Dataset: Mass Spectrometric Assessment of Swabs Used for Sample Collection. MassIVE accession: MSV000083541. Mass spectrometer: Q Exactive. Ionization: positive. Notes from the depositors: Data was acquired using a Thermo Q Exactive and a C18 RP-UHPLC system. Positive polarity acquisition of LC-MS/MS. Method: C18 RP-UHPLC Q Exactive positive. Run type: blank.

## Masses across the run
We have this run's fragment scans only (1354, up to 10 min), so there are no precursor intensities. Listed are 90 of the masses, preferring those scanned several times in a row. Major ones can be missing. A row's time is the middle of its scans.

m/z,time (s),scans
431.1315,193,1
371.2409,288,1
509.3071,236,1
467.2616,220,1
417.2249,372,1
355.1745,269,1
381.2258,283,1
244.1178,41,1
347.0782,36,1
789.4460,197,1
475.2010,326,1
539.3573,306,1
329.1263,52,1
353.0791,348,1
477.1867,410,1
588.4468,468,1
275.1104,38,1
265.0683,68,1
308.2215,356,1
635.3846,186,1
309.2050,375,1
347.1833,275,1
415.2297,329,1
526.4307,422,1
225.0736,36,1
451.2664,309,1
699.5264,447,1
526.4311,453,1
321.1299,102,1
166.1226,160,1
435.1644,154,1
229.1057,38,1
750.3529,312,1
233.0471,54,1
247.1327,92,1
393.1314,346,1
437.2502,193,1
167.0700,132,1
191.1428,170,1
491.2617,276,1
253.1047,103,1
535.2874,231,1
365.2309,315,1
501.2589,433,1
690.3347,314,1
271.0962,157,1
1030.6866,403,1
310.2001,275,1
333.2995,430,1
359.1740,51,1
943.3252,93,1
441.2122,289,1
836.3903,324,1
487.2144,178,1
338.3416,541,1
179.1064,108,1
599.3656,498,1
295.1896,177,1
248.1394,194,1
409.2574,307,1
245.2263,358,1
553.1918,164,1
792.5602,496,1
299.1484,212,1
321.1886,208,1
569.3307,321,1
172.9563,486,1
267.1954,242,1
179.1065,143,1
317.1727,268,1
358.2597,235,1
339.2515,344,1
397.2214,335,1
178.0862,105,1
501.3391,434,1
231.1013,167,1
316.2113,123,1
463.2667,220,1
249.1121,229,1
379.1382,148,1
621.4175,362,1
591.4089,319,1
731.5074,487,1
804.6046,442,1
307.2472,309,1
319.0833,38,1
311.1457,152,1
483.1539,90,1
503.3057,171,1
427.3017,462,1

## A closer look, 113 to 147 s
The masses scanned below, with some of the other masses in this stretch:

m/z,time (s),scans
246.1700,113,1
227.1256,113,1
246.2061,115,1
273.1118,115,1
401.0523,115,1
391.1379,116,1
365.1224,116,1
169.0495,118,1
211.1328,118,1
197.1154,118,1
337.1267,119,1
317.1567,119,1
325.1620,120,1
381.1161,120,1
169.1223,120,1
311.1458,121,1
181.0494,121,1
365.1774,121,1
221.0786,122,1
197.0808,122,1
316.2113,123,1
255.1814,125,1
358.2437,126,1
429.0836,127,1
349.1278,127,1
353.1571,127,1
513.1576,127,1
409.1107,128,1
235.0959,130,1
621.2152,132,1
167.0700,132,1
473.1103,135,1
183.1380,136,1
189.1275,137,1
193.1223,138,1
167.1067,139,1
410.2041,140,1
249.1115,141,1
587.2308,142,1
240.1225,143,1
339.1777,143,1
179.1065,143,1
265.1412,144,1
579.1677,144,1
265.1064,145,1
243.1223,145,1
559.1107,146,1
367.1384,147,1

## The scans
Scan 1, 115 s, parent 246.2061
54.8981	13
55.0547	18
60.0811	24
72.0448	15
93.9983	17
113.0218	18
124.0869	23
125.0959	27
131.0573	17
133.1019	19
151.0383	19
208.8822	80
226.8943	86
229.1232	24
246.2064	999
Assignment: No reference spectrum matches. Formula: undetermined. Low-mass fragments fit 72.0448 C3H6NO+, 60.0811 C3H10N+, 55.0547 C4H7+.

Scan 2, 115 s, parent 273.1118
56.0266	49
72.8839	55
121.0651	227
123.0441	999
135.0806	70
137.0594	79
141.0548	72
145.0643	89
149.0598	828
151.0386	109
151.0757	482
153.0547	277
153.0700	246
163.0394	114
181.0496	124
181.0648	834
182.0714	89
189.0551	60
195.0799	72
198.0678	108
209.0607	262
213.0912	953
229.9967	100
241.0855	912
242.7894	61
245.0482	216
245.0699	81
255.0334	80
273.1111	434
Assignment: Likely formula C16H16O4 ([M+H]+, ion C16H17O4+). Estimated probability 0.97. Likely class: Stilbenes.

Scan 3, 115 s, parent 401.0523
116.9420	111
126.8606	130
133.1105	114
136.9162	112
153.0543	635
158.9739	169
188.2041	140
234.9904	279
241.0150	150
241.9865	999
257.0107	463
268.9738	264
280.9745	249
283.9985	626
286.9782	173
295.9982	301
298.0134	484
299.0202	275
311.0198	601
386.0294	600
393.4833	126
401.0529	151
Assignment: Likely metal adduct ion. Estimated probability 0.59.

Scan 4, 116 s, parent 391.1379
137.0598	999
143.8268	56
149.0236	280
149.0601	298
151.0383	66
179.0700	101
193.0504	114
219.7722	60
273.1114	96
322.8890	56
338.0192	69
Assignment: Ion formula probably C20H23O8+. Estimated probability 0.83.

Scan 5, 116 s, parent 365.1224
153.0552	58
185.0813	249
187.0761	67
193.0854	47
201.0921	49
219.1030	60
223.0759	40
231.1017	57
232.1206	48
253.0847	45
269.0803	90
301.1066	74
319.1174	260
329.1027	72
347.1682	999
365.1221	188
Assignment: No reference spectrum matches. Formula: undetermined. Losses from the precursor: CH2O2 to 319.1174. Low-mass fragments fit 153.0552 C8H9O3+.

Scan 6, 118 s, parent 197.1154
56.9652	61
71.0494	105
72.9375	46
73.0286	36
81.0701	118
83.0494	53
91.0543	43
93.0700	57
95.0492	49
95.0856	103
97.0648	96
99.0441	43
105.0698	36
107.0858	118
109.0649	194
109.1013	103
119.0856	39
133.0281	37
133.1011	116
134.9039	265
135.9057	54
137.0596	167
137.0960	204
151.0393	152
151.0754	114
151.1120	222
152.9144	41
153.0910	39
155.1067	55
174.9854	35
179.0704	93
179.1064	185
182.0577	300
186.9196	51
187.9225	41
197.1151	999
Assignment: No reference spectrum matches. Formula: undetermined. Low-mass fragments fit 137.0960 C9H13O+, 133.1011 C10H13+, 109.1013 C8H13+, 109.0649 C7H9O+, 71.0494 C4H7O+.

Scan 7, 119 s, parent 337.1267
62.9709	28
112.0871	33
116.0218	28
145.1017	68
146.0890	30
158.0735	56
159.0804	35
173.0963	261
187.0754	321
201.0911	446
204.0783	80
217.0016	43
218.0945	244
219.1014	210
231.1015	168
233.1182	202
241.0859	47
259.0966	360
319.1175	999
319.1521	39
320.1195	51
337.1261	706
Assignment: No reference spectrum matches. Formula candidates: C17H21O7+ 0.88. The first would be C17H20O7 as [M+H]+. Losses from the precursor: H2O to 319.1175. Low-mass fragments fit 145.1017 C11H13+.

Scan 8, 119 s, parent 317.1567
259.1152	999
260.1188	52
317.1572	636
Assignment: Ion formula probably C13H26NaO7+. Estimated probability 0.68.

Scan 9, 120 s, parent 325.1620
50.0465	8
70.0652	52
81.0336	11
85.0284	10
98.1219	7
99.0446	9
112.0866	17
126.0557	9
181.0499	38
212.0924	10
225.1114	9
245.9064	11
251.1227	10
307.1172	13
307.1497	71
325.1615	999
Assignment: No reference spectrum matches. Formula: undetermined. Low-mass fragments fit 112.0866 C5H10N3+, 99.0446 C5H7O2+, 85.0284 C4H5O2+, 81.0336 C5H5O+, 70.0652 C4H8N+. Commonly read as 70.0652 (proline immonium), though other structures fit.

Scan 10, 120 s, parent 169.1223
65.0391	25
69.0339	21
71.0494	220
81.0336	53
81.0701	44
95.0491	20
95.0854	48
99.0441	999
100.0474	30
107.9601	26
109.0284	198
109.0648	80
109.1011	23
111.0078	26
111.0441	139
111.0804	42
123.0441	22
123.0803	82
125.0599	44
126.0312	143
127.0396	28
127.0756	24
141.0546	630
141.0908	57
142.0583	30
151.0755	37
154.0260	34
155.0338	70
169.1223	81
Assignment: Likely formula C10H16O2 ([M+H]+, ion C10H17O2+). Estimated probability 0.85.

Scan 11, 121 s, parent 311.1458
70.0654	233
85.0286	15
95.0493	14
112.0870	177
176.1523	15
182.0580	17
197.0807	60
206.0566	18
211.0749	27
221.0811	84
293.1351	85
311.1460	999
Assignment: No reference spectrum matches. Formula candidates: C12H19N6O4+ 0.85. The first would be C12H18N6O4 as [M+H]+. Losses from the precursor: H2O to 293.1351. Low-mass fragments fit 112.0870 C5H10N3+, 95.0493 C6H7O+, 85.0286 C4H5O2+, 70.0654 C4H8N+. Commonly read as 70.0654 (proline immonium), though other structures fit.

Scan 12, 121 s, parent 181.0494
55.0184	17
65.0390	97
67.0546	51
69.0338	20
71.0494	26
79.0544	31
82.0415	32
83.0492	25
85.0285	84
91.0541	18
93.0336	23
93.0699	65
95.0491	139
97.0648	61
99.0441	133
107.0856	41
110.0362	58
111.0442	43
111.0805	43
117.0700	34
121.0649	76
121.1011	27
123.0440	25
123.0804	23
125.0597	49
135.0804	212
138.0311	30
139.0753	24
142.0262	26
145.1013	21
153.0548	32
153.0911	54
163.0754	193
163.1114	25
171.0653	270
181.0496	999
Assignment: Composition C9H9O4+; not identified further. Estimated probability 1.00.

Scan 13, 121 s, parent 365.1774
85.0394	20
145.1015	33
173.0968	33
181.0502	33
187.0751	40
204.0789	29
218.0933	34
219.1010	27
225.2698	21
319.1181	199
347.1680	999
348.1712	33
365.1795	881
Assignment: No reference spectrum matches. Formula candidates: C20H29O4S+ 0.82. The first would be C20H28O4S as [M+H]+. Losses from the precursor: H2O to 347.1680.

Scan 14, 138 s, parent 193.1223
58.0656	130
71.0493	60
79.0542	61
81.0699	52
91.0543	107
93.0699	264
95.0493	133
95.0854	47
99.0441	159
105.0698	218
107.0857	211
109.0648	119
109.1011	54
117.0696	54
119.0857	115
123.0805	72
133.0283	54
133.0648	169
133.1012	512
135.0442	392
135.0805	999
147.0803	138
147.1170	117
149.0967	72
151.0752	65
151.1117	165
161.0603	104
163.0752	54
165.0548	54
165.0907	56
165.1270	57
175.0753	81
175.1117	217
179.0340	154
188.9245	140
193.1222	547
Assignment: Composition C12H17O2+; not identified further. Estimated probability 1.00.
Candidates for C12H18O3 [M+H-H2O]+, with the chance of each:
Jasmonic acid, CCC=CCC1C(=O)CCC1CC(=O)O 0.11
none of these 0.89

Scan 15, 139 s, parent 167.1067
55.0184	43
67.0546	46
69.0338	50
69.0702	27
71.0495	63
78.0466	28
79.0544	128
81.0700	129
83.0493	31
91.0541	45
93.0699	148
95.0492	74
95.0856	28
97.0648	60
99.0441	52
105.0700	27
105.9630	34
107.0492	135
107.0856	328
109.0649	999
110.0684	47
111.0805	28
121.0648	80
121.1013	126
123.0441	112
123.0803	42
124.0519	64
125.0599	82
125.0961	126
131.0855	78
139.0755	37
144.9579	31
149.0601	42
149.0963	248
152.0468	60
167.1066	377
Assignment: Composition C10H15O2+; not identified further. Estimated probability 1.00.

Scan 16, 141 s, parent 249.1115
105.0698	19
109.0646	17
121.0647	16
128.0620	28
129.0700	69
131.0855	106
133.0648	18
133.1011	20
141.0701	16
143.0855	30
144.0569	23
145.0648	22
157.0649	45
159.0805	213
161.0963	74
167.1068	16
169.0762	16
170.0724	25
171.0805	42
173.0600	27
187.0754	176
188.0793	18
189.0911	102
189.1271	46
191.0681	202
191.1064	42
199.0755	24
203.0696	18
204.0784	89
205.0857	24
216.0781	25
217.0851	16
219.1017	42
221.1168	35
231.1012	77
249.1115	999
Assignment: Composition C14H17O4+; not identified further. Estimated probability 1.00.

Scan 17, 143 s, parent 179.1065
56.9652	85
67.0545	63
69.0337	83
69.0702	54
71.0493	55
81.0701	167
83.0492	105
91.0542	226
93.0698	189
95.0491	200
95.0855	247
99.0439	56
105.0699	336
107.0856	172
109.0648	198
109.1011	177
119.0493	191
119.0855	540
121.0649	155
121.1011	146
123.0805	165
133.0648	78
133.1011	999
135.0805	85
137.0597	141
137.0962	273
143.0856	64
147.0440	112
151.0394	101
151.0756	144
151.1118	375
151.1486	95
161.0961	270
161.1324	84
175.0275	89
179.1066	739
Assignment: Likely formula C11H14O2 ([M+H]+, ion C11H15O2+). Estimated probability 0.75.
Candidates, with the chance of each:
Loliolide, CC1(C)CC(O)CC2(C)OC(=O)C=C12 as [M+H-H2O]+ 0.19
4a,7-dimethyl-6,8a-dihydro-5H-chromen-2-one, CC1=CC2OC(=O)C=CC2(C)CC1 as [M+H]+ 0.04
none of these 0.77

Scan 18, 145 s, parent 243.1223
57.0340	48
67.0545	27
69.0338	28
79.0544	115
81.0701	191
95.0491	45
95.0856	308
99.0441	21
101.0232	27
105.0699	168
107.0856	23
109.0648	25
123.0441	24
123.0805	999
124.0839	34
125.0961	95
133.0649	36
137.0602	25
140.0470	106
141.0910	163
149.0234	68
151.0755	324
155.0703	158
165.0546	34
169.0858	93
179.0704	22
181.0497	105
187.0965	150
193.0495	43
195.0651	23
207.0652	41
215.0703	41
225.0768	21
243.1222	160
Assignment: Composition C12H19O5+; not identified further. Estimated probability 0.99.

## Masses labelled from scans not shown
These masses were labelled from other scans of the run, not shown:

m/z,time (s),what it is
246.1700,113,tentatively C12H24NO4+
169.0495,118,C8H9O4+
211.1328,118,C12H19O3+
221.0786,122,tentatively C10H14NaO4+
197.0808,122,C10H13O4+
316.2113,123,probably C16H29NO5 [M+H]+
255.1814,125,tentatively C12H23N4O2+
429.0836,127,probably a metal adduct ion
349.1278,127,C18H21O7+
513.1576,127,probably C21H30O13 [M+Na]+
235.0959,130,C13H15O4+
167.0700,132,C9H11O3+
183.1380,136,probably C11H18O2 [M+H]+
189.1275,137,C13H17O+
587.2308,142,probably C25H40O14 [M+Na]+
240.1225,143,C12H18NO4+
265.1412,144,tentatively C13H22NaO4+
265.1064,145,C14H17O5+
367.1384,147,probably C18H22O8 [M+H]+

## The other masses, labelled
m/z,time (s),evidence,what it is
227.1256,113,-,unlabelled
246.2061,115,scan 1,unlabelled
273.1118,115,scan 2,probably C16H16O4 [M+H]+
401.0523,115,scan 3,probably a metal adduct ion
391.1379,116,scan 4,tentatively C20H23O8+
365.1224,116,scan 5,unlabelled
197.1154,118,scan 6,unlabelled
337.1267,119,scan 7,unlabelled
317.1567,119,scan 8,tentatively C13H26NaO7+
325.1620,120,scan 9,unlabelled
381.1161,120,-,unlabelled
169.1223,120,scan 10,probably C10H16O2 [M+H]+
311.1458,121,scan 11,unlabelled
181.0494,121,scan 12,C9H9O4+
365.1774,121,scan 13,unlabelled
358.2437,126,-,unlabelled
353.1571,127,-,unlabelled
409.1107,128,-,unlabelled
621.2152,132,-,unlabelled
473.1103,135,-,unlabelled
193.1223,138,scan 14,C12H17O2+
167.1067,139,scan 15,C10H15O2+
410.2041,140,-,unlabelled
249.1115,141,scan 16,C14H17O4+
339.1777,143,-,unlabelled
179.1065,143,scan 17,probably C11H14O2 [M+H]+
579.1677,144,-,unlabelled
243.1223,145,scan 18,C12H19O5+
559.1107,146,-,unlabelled